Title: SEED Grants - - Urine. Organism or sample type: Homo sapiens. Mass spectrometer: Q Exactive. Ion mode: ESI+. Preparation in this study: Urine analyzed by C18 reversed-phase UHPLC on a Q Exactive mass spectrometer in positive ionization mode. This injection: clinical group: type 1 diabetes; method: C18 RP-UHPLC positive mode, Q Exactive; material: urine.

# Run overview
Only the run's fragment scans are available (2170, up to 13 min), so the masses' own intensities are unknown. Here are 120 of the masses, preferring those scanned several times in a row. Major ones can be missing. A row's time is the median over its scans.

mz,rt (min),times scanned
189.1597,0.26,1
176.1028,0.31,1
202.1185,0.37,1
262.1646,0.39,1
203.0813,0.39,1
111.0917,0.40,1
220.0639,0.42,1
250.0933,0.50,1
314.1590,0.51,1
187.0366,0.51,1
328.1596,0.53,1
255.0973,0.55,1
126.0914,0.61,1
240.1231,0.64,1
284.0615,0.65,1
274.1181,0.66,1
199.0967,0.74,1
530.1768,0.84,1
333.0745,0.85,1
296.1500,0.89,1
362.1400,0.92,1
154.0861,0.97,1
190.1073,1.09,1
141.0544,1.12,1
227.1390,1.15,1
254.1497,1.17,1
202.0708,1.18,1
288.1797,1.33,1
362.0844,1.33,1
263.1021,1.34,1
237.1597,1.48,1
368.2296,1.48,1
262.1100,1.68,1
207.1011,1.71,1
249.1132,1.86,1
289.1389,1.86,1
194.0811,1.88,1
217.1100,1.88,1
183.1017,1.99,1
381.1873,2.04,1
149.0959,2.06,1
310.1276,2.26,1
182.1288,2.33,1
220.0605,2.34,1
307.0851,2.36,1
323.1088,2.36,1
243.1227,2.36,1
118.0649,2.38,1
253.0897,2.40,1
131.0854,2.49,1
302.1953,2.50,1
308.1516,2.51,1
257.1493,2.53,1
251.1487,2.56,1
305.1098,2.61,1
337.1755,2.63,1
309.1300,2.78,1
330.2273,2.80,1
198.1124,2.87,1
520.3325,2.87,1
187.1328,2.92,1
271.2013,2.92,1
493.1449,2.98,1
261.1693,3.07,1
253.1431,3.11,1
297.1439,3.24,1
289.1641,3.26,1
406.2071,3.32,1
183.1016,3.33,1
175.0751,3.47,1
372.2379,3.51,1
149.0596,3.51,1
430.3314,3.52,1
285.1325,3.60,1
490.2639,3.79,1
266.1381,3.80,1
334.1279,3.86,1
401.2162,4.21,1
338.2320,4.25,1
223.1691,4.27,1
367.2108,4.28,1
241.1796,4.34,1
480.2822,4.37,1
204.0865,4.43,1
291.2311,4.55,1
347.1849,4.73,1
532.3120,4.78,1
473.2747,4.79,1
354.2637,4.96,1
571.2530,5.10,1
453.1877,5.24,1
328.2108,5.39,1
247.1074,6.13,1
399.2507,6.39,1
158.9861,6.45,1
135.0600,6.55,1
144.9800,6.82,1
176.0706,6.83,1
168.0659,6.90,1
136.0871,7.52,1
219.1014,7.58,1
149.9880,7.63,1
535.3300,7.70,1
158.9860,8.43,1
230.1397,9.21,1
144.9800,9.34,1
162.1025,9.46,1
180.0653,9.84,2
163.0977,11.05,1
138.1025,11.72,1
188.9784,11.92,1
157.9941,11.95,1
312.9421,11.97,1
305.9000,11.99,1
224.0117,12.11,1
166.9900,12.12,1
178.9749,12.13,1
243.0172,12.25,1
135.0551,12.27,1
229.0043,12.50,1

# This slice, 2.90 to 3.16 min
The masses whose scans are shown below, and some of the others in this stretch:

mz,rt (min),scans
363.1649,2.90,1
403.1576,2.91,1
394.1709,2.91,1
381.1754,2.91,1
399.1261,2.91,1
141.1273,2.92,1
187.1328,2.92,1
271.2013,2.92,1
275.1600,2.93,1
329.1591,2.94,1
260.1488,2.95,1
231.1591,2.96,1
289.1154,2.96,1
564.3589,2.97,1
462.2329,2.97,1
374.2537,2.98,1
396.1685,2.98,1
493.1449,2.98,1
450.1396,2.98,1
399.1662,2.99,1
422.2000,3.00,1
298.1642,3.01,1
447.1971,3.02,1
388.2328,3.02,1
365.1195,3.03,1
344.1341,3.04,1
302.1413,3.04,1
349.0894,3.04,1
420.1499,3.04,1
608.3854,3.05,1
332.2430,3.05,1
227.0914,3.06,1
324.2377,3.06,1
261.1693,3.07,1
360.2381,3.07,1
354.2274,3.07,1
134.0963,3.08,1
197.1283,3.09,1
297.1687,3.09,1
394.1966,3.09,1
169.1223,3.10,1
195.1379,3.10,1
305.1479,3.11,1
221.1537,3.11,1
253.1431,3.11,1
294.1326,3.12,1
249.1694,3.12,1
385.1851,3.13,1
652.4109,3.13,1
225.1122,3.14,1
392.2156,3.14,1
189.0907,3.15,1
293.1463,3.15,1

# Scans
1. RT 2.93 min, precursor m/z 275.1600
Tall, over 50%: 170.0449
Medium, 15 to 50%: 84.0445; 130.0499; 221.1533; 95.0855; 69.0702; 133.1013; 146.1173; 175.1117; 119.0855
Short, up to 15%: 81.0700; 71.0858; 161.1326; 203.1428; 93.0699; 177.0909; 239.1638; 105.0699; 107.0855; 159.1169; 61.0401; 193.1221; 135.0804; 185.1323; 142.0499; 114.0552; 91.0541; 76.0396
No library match. No confident formula. Neutral losses: C5H7NO3 to 146.1173. Fragments with one fitting formula: 161.1326 C12H17+, 142.0499 C6H8NO3+, 133.1013 C10H13+, 130.0499 C5H8NO3+, 119.0855 C9H11+, 114.0552 C5H8NO2+, 107.0855 C8H11+, 105.0699 C8H9+, 95.0855 C7H11+, 93.0699 C7H9+, 91.0541 C7H7+, 84.0445 C4H6NO+, 81.0700 C6H9+, 76.0396 C2H6NO2+, 71.0858 C5H11+, 69.0702 C5H9+. Possible markers: 84.0445 (glutamate or glutamine fragment).

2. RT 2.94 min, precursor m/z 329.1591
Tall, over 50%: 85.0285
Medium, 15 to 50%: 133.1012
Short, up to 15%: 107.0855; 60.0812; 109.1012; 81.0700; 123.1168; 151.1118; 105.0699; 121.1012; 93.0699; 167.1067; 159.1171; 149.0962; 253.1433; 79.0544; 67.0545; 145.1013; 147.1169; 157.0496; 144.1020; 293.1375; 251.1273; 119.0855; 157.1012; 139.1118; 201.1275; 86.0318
Ion formula C16H25O7+; adduct and structure open. (p = 0.98).
Fragment ions: 67.0545: C5H7+; 79.0544: C6H7+; 81.0700: C6H9+; 85.0285: C4H5O2+; 93.0699: C7H9+; 105.0699: C8H9+; 107.0855: C8H11+; 109.1012: C8H13+; 121.1012: C9H13+; 123.1168: C9H15+; 133.1012: C10H13+; 145.1013: C11H13+; 147.1169: C11H15+; 149.0962: C10H13O+; 151.1118: C10H15O+; 157.0496: C7H9O4+; 159.1171: C12H15+; 167.1067: C10H15O2+; 253.1433: C14H21O4+ loss of C2H4O3

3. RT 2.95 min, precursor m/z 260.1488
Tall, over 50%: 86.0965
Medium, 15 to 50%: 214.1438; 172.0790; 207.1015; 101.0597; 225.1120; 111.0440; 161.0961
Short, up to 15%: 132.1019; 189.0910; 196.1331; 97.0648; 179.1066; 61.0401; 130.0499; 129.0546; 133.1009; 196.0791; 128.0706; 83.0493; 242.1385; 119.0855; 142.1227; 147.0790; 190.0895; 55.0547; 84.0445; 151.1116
C12H22NO5+; most likely C12H21NO5 as [M+H]+. No structure assigned. (p = 0.97). Likely class: Carboxylic acids and derivatives.
Structure candidates for C12H21NO5 [M+H]+, most likely first: 6-[(1-carboxy-3-methylbutyl)amino]-6-oxohexanoic acid, CC(C)CC(NC(=O)CCCCC(=O)O)C(=O)O (in silico): 0.05; CCC(C)C(NC(=O)CCCCC(=O)O)C(=O)O (in silico): 0.05; other: 0.90
Fragment ions: 55.0547: C4H7+; 83.0493: C5H7O+; 84.0445: C4H6NO+; 86.0965: C5H12N+; 97.0648: C6H9O+; 101.0597: C5H9O2+; 111.0440: C6H7O2+; 119.0855: C9H11+; 128.0706: C6H10NO2+; 129.0546: C6H9O3+; 130.0499: C5H8NO3+; 132.1019: C6H14NO2+; 133.1009: C10H13+; 142.1227: C8H16NO+; 151.1116: C10H15O+; 161.0961: C11H13O+; 179.1066: C11H15O2+; 189.0910: C12H13O2+; 196.1331: C11H18NO2+ loss of CH2O2 + H2O; 207.1015: C12H15O3+ loss of 2 H2O + NH3; 214.1438: C11H20NO3+ loss of CH2O2; 225.1120: C12H17O4+ loss of H2O + NH3; 242.1385: C12H20NO4+ loss of H2O

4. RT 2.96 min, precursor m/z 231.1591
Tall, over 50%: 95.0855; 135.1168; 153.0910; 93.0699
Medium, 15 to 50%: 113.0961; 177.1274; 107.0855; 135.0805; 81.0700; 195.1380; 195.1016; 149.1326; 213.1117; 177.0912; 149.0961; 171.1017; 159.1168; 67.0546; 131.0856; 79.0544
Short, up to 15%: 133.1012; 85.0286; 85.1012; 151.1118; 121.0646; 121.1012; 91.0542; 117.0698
C12H23O4+; most likely C12H22O4 as [M+H]+. No structure assigned. (p = 0.95).
Fragment ions: 67.0546: C5H7+; 79.0544: C6H7+; 81.0700: C6H9+; 85.0286: C4H5O2+; 85.1012: C6H13+; 91.0542: C7H7+; 93.0699: C7H9+; 95.0855: C7H11+; 107.0855: C8H11+; 113.0961: C7H13O+; 117.0698: C9H9+; 121.0646: C8H9O+; 121.1012: C9H13+; 131.0856: C10H11+; 133.1012: C10H13+; 135.0805: C9H11O+; 135.1168: C10H15+; 149.0961: C10H13O+; 149.1326: C11H17+; 151.1118: C10H15O+; 153.0910: C9H13O2+; 159.1168: C12H15+; 171.1017: C9H15O3+ loss of C3H8O; 177.1274: C12H17O+ loss of 3 H2O; 195.1380: C12H19O2+ loss of 2 H2O

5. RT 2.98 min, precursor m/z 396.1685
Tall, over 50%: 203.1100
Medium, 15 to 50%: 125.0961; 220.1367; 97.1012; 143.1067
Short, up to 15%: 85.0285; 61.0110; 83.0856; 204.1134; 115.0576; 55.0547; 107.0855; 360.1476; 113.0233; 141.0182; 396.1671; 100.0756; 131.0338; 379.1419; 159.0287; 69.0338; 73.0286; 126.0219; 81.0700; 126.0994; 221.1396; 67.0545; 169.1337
Ion formula probably C16H30NO8S+. (p = 0.78).
Fragment ions: 61.0110: C2H5S+; 83.0856: C6H11+; 85.0285: C4H5O2+; 97.1012: C7H13+; 115.0576: C6H11S+; 125.0961: C8H13O+; 143.1067: C8H15O2+; 203.1100: C10H19O2S+; 220.1367: C10H22NO2S+; 396.1671: C16H30NO8S+ precursor

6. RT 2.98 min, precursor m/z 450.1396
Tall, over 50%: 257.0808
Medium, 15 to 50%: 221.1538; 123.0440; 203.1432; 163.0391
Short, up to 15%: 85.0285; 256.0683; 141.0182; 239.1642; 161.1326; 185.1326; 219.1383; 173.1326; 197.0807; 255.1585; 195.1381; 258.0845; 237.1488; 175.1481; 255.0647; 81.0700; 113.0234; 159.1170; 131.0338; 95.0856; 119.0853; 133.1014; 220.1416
C21H24NO10+; most likely C21H20O10 as [M+NH4]+. No structure assigned. (p = 0.97).
Fragment ions: 81.0700: C6H9+; 85.0285: C4H5O2+; 95.0856: C7H11+; 113.0234: C5H5O3+; 119.0853: C9H11+; 123.0440: C7H7O2+; 131.0338: C5H7O4+; 133.1014: C10H13+; 141.0182: C6H5O4+; 159.1170: C12H15+; 161.1326: C12H17+; 163.0391: C9H7O3+; 173.1326: C13H17+; 175.1481: C13H19+; 185.1326: C14H17+; 195.1381: C12H19O2+; 197.0807: C10H13O4+; 203.1432: C14H19O+; 219.1383: C14H19O2+; 255.0647: C15H11O4+; 257.0808: C15H13O4+

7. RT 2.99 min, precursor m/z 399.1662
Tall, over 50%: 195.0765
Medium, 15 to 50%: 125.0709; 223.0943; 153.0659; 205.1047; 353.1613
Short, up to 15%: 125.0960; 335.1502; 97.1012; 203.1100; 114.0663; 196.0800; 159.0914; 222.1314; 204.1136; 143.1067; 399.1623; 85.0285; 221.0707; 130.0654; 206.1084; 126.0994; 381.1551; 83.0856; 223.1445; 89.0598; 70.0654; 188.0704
C20H23N4O5+; most likely C20H22N4O5 as [M+H]+. No structure assigned. (p = 0.98). Likely class: Carboxylic acids and derivatives.
Structure candidates for C20H22N4O5 [M+H]+, most likely first: O=C(CC1NC(=O)C2CCCN2C1=O)NC(Cc1c[nH]c2ccccc12)C(=O)O (in silico): 0.21; other: 0.79
Fragment ions: 97.1012: C7H13+; 114.0663: C4H8N3O+; 125.0709: C6H9N2O+; 125.0960: C8H13O+; 153.0659: C7H9N2O2+; 159.0914: C10H11N2+; 195.0765: C9H11N2O3+; 204.1136: C11H14N3O+; 223.0943: C10H13N3O3+•; 335.1502: C19H19N4O2+ loss of CH2O2 + H2O; 353.1613: C19H21N4O3+ loss of CH2O2; 399.1623: C20H23N4O5+ precursor

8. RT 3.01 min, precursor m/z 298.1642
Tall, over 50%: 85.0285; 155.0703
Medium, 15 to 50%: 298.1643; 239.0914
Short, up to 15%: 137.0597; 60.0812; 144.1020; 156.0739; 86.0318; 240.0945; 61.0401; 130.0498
Ion formula probably C15H24NO5+. A better scan would help confirm this. (p = 0.72).
Fragment ions: 60.0812: C3H10N+; 85.0285: C4H5O2+; 137.0597: C8H9O2+; 155.0703: C8H11O3+; 239.0914: C12H15O5+ loss of C3H9N; 298.1643: C15H24NO5+ precursor

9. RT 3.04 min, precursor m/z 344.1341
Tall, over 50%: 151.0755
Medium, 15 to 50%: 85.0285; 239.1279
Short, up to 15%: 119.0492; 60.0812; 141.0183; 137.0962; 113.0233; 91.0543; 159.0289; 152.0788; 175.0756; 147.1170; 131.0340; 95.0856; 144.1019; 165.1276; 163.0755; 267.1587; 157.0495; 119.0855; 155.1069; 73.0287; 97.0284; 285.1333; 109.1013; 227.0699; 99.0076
Tentatively 4-vinylguaiacol glucuronide, C=Cc1ccc(OC2OC(C(=O)O)C(O)C(O)C2O)c(OC)c1 or a related isomer (C15H18O8, [M+NH4]+). (p = 0.51). Likely class: Organooxygen compounds.
Structure candidates for C15H18O8 [M+NH4]+, most likely first: 4-vinylguaiacol glucuronide, C=Cc1ccc(OC2OC(C(=O)O)C(O)C(O)C2O)c(OC)c1: 0.22; other: 0.78
Fragment ions: 85.0285: C4H5O2+; 91.0543: C7H7+; 113.0233: C5H5O3+; 119.0492: C8H7O+; 137.0962: C9H13O+; 141.0183: C6H5O4+; 151.0755: C9H11O2+; 159.0289: C6H7O5+; 239.1279: C13H19O4+

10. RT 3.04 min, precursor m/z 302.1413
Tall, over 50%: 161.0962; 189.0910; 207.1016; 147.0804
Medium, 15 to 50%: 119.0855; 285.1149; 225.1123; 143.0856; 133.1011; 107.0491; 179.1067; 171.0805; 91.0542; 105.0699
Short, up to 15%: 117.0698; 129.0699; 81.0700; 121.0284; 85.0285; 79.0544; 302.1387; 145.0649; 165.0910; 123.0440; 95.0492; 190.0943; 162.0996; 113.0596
Ion formula C14H24NO4S+; adduct and structure open. (p = 0.92).
Fragment ions: 79.0544: C6H7+; 81.0700: C6H9+; 85.0285: C4H5O2+; 91.0542: C7H7+; 95.0492: C6H7O+; 105.0699: C8H9+; 107.0491: C7H7O+; 113.0596: C6H9O2+; 117.0698: C9H9+; 119.0855: C9H11+; 121.0284: C7H5O2+; 123.0440: C7H7O2+; 129.0699: C10H9+; 133.1011: C10H13+; 143.0856: C11H11+; 145.0649: C10H9O+; 147.0804: C10H11O+; 161.0962: C11H13O+; 165.0910: C10H13O2+; 171.0805: C12H11O+; 179.1067: C11H15O2+; 189.0910: C12H13O2+; 207.1016: C12H15O3+; 225.1123: C12H17O4+ loss of C2H7NS; 285.1149: C14H21O4S+ loss of NH3; 302.1387: C14H24NO4S+ precursor

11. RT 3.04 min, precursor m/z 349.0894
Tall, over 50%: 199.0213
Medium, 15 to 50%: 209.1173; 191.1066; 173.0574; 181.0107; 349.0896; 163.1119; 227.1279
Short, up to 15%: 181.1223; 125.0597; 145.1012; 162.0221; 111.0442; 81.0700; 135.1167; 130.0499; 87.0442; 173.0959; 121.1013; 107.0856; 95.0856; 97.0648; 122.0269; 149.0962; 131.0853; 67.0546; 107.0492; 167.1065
Comes out with scan 9, and the two masses fit one molecule, C15H18O8, as [M+NH4]+ there and [M+Na]+ here. That would make the ion C15H18NaO8+.
Fragment ions: 67.0546: C5H7+; 81.0700: C6H9+; 87.0442: C4H7O2+; 95.0856: C7H11+; 97.0648: C6H9O+; 107.0492: C7H7O+; 107.0856: C8H11+; 111.0442: C6H7O2+; 121.1013: C9H13+; 125.0597: C7H9O2+; 131.0853: C10H11+; 135.1167: C10H15+; 145.1012: C11H13+; 149.0962: C10H13O+; 163.1119: C11H15O+; 173.0574: C9H10NaO2+; 173.0959: C12H13O+; 181.0107: C6H6NaO5+; 181.1223: C11H17O2+; 191.1066: C12H15O2+; 199.0213: C6H8NaO6+; 209.1173: C12H17O3+; 349.0896: C15H18NaO8+ precursor

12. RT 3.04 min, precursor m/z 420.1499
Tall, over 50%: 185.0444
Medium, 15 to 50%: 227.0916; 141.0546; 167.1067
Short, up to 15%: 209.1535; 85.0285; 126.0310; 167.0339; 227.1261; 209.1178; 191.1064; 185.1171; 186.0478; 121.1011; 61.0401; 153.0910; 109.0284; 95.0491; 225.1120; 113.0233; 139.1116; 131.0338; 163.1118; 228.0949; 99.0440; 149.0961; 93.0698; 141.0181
C17H26NO11+; most likely C17H22O11 as [M+NH4]+. No structure assigned. (p = 1.00).
Fragment ions: 85.0285: C4H5O2+; 121.1011: C9H13+; 141.0546: C7H9O3+; 167.0339: C8H7O4+; 167.1067: C10H15O2+; 185.0444: C8H9O5+; 185.1171: C10H17O3+; 191.1064: C12H15O2+; 209.1178: C12H17O3+; 209.1535: C13H21O2+; 227.0916: C11H15O5+

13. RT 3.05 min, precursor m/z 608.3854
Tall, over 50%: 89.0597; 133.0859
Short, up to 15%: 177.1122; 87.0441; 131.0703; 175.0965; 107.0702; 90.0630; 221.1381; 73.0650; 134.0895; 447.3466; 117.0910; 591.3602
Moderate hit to HO-PEG13-OH, OCCOCCOCCOCCOCCOCCOCCOCCOCCOCCOCCOCCOCCO; C26H54O14 as [M+NH4]+. The formula is firmer than the structure.
Fragment ions: 73.0650: C4H9O+; 87.0441: C4H7O2+; 89.0597: C4H9O2+; 117.0910: C6H13O2+; 133.0859: C6H13O3+; 177.1122: C8H17O4+; 221.1381: C10H21O5+

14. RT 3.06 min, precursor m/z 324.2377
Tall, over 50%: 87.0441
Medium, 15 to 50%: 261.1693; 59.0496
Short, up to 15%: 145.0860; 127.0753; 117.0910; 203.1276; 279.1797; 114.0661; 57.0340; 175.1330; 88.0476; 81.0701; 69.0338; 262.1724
Ion formula probably C15H34NO6+. (p = 0.70).
Fragment ions: 59.0496: C3H7O+; 87.0441: C4H7O2+; 117.0910: C6H13O2+; 127.0753: C7H11O2+; 145.0860: C7H13O3+; 261.1693: C13H25O5+; 279.1797: C13H27O6+ loss of C2H7N

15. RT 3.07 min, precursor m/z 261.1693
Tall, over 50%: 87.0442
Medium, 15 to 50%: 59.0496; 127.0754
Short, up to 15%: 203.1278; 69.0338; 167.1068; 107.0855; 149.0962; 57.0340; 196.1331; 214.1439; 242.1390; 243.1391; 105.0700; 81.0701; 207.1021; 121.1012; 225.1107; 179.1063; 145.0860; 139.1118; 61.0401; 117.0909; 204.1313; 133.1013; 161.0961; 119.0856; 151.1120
Ion formula probably C13H25O5+. (p = 0.65).
Fragment ions: 57.0340: C3H5O+; 59.0496: C3H7O+; 69.0338: C4H5O+; 87.0442: C4H7O2+; 107.0855: C8H11+; 127.0754: C7H11O2+; 149.0962: C10H13O+; 167.1068: C10H15O2+; 203.1278: C10H19O4+ loss of C3H6O

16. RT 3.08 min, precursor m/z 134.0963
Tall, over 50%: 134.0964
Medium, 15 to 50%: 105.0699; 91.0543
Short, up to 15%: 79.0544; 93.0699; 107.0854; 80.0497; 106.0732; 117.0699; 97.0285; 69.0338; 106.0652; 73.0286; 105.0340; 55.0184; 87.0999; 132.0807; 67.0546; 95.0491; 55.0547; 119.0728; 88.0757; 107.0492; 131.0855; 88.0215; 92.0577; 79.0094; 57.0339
Ion formula C9H12N+; adduct and structure open. May be an in-source fragment. (p = 0.99).
Fragment ions: 55.0547: C4H7+ loss of C5H5N; 67.0546: C5H7+ loss of C4H5N; 79.0544: C6H7+ loss of C3H5N; 80.0497: C5H6N+ loss of C4H6; 91.0543: C7H7+ loss of C2H5N; 93.0699: C7H9+ loss of C2H3N; 105.0699: C8H9+ loss of CH3N; 106.0652: C7H8N+ loss of C2H4; 107.0854: C8H11+ loss of HCN; 117.0699: C9H9+ loss of NH3; 134.0964: C9H12N+ precursor

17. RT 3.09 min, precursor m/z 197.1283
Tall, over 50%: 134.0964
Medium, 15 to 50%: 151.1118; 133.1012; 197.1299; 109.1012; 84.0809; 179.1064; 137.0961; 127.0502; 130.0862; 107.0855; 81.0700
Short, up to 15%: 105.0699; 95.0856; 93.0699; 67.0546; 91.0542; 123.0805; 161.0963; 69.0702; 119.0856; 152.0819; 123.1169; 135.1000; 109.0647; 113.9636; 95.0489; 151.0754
C10H17N2O2+; most likely C10H16N2O2 as [M+H]+. No structure assigned. (p = 0.95). Likely class: Carboxylic acids and derivatives.
Structure candidates for C10H16N2O2 [M+H]+, most likely first: alpha-Amino-1H-pyrrole-1-hexanoic acid, NC(CCCCn1cccc1)C(=O)O: 0.35; Amyclenomycin, NC1C=CC(CCC(N)C(=O)O)C=C1: 0.11; other: 0.54
Fragment ions: 67.0546: C5H7+; 69.0702: C5H9+; 81.0700: C6H9+; 84.0809: C5H10N+; 91.0542: C7H7+; 93.0699: C7H9+; 95.0489: C6H7O+; 95.0856: C7H11+; 105.0699: C8H9+ loss of C2H8N2O2; 107.0855: C8H11+ loss of C2H6N2O2; 109.0647: C7H9O+ loss of C3H8N2O; 109.1012: C8H13+ loss of C2H4N2O2; 119.0856: C9H11+ loss of CH6N2O2; 123.0805: C8H11O+ loss of C2H6N2O; 123.1169: C9H15+ loss of CH2N2O2; 127.0502: C5H7N2O2+ loss of C5H10; 130.0862: C6H12NO2+ loss of C4H5N; 134.0964: C9H12N+ loss of CH5NO2; 137.0961: C9H13O+ loss of CH4N2O; 151.0754: C9H11O2+ loss of CH6N2; 197.1299: C10H17N2O2+ precursor

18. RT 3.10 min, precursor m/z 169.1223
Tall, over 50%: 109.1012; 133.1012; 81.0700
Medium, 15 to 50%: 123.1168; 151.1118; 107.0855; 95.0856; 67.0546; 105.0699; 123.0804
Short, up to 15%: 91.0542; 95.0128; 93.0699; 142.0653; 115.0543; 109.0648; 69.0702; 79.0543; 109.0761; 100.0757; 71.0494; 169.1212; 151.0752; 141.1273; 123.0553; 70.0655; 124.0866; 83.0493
Ion formula C10H17O2+; adduct and structure open. (p = 1.00). Likely class: Lactones.
Fragment ions: 67.0546: C5H7+; 69.0702: C5H9+; 71.0494: C4H7O+ loss of C6H10O; 79.0543: C6H7+ loss of C4H10O2; 81.0700: C6H9+ loss of C4H8O2; 83.0493: C5H7O+ loss of C5H10O; 91.0542: C7H7+; 93.0699: C7H9+ loss of C3H8O2; 95.0856: C7H11+ loss of C3H6O2; 105.0699: C8H9+; 107.0855: C8H11+ loss of C2H6O2; 109.0648: C7H9O+ loss of C3H8O; 109.1012: C8H13+ loss of C2H4O2; 123.0804: C8H11O+ loss of C2H6O; 123.1168: C9H15+ loss of CH2O2; 133.1012: C10H13+ loss of 2 H2O; 141.1273: C9H17O+ loss of CO; 151.1118: C10H15O+ loss of H2O; 169.1212: C10H17O2+ precursor

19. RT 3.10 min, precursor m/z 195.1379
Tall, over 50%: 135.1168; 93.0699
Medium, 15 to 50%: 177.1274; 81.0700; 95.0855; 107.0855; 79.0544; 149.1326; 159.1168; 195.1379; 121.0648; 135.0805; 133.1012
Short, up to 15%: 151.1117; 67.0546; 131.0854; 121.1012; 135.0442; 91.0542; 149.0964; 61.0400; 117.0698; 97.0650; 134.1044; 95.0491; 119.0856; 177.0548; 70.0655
Ion formula C12H19O2+; adduct and structure open. (p = 1.00).
Fragment ions: 67.0546: C5H7+; 79.0544: C6H7+; 81.0700: C6H9+; 91.0542: C7H7+; 93.0699: C7H9+; 95.0491: C6H7O+; 95.0855: C7H11+; 97.0650: C6H9O+ loss of C6H10O; 107.0855: C8H11+ loss of C4H8O2; 117.0698: C9H9+; 119.0856: C9H11+ loss of C3H8O2; 121.0648: C8H9O+ loss of C4H10O; 121.1012: C9H13+ loss of C3H6O2; 131.0854: C10H11+; 133.1012: C10H13+ loss of C2H6O2; 135.0805: C9H11O+ loss of C3H8O; 135.1168: C10H15+ loss of C2H4O2; 149.0964: C10H13O+ loss of C2H6O; 149.1326: C11H17+ loss of CH2O2; 151.1117: C10H15O+ loss of C2H4O; 159.1168: C12H15+ loss of 2 H2O; 177.1274: C12H17O+ loss of H2O; 195.1379: C12H19O2+ precursor

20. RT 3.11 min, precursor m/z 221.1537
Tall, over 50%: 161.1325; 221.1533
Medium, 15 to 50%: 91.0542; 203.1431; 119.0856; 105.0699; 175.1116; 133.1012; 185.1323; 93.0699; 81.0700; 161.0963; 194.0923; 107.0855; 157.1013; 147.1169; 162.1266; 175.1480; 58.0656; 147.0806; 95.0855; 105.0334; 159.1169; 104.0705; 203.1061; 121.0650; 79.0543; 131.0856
Ion formula C14H21O2+; adduct and structure open. (p = 1.00).
Fragment ions: 79.0543: C6H7+; 81.0700: C6H9+; 91.0542: C7H7+; 93.0699: C7H9+; 95.0855: C7H11+; 105.0334: C7H5O+; 105.0699: C8H9+; 107.0855: C8H11+; 119.0856: C9H11+; 121.0650: C8H9O+; 131.0856: C10H11+ loss of C4H10O2; 133.1012: C10H13+ loss of C4H8O2; 147.0806: C10H11O+ loss of C4H10O; 147.1169: C11H15+ loss of C3H6O2; 157.1013: C12H13+; 159.1169: C12H15+ loss of C2H6O2; 161.0963: C11H13O+ loss of C3H8O; 161.1325: C12H17+ loss of C2H4O2; 175.1116: C12H15O+ loss of C2H6O; 175.1480: C13H19+ loss of CH2O2; 185.1323: C14H17+ loss of 2 H2O; 203.1431: C14H19O+ loss of H2O; 221.1533: C14H21O2+ precursor

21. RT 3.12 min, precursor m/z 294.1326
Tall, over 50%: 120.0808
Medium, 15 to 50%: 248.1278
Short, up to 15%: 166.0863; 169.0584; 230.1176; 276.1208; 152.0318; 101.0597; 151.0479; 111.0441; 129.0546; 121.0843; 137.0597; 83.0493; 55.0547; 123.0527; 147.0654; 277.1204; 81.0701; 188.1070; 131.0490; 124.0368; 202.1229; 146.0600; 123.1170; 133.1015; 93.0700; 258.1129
C15H20NO5+; most likely C15H19NO5 as [M+H]+. No structure assigned. (p = 0.99).
Structure candidates for C15H19NO5 [M+H]+, most likely first: 6-[(1-carboxy-2-phenylethyl)amino]-6-oxohexanoic acid, O=C(O)CCCCC(=O)NC(Cc1ccccc1)C(=O)O (in silico): 0.22; other: 0.78
Fragment ions: 101.0597: C5H9O2+; 111.0441: C6H7O2+; 120.0808: C8H10N+; 129.0546: C6H9O3+; 166.0863: C9H12NO2+; 230.1176: C14H16NO2+ loss of CH2O2 + H2O; 248.1278: C14H18NO3+ loss of CH2O2

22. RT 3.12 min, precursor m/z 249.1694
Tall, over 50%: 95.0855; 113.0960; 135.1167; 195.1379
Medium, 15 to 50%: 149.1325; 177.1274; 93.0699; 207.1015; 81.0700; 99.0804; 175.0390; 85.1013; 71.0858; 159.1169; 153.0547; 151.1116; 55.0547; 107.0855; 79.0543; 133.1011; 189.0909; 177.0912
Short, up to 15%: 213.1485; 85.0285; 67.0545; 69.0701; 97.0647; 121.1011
C12H25O5+; most likely C12H24O5 as [M+H]+. No structure assigned. (p = 1.00).
Fragment ions: 55.0547: C4H7+; 67.0545: C5H7+; 69.0701: C5H9+; 71.0858: C5H11+; 79.0543: C6H7+; 81.0700: C6H9+; 85.0285: C4H5O2+; 85.1013: C6H13+; 93.0699: C7H9+; 95.0855: C7H11+; 97.0647: C6H9O+; 99.0804: C6H11O+; 107.0855: C8H11+; 113.0960: C7H13O+; 121.1011: C9H13+; 133.1011: C10H13+; 135.1167: C10H15+; 149.1325: C11H17+; 151.1116: C10H15O+; 159.1169: C12H15+; 177.1274: C12H17O+; 195.1379: C12H19O2+ loss of 3 H2O; 213.1485: C12H21O3+ loss of 2 H2O

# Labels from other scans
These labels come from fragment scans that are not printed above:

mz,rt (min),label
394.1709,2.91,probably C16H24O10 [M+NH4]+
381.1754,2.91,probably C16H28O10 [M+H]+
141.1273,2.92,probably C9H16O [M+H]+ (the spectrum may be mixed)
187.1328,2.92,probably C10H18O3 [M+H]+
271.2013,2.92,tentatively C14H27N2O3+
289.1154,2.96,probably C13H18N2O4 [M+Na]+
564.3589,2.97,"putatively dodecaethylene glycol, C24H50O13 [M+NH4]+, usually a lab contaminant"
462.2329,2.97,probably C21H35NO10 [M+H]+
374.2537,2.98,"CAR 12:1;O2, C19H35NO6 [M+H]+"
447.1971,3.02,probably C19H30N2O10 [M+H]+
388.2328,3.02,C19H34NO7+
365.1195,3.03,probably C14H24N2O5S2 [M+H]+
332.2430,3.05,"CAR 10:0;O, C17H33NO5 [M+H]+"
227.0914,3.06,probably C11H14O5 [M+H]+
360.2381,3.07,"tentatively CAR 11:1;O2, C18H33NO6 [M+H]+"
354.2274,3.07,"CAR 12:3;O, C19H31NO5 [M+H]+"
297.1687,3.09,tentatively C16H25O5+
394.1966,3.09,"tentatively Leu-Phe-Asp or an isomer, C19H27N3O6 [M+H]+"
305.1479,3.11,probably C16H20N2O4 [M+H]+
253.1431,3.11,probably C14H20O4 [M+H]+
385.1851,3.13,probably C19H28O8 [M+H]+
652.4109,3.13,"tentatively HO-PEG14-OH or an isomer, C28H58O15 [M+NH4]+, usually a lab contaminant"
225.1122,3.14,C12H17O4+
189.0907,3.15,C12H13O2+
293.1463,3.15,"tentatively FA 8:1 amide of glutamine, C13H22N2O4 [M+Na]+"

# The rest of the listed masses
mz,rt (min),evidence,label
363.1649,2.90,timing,probably [M+H-H2O]+ of the molecule that gives 381.1754 (C16H28O10)
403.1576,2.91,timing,probably [M+Na]+ of the molecule that gives 381.1754 (C16H28O10)
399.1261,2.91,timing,probably [M+Na]+ of the molecule that gives 394.1709 (C16H24O10)
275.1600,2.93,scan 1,no label
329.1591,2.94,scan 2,C16H25O7+
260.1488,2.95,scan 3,probably C12H21NO5 [M+H]+
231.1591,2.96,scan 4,probably C12H22O4 [M+H]+
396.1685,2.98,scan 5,tentatively C16H30NO8S+
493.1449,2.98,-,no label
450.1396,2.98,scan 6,probably C21H20O10 [M+NH4]+
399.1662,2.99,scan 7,probably C20H22N4O5 [M+H]+
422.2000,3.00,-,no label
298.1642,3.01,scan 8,tentatively C15H24NO5+
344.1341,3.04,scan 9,"tentatively 4-vinylguaiacol glucuronide or an isomer, C15H18O8 [M+NH4]+"
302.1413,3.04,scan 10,C14H24NO4S+
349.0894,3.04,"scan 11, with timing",probably [M+Na]+ of the molecule that gives 344.1341 (tentatively 4-vinylguaiacol glucuronide or an isomer)
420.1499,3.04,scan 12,probably C17H22O11 [M+NH4]+
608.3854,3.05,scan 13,"tentatively HO-PEG13-OH or an isomer, C26H54O14 [M+NH4]+, usually a lab contaminant"
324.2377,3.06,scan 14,tentatively C15H34NO6+
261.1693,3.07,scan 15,tentatively C13H25O5+
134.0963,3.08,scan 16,C9H12N+
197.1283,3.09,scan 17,probably C10H16N2O2 [M+H]+
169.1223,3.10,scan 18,C10H17O2+
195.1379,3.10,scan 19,C12H19O2+
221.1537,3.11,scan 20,C14H21O2+
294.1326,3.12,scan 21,probably C15H19NO5 [M+H]+
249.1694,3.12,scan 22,probably C12H24O5 [M+H]+
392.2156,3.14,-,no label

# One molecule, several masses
- At 2.91 min, 2 masses probably come from one molecule, C16H24O10: 394.1709 [M+NH4]+ and 399.1261 [M+Na]+.
- At 2.91 min, 3 masses probably come from one molecule, C16H28O10: 381.1754 [M+H]+, 403.1576 [M+Na]+ and 363.1649 [M+H-H2O]+.
- At 3.04 min, 2 masses probably come from one molecule, tentatively 4-vinylguaiacol glucuronide or an isomer (C15H18O8): 344.1341 [M+NH4]+ and 349.0894 [M+Na]+.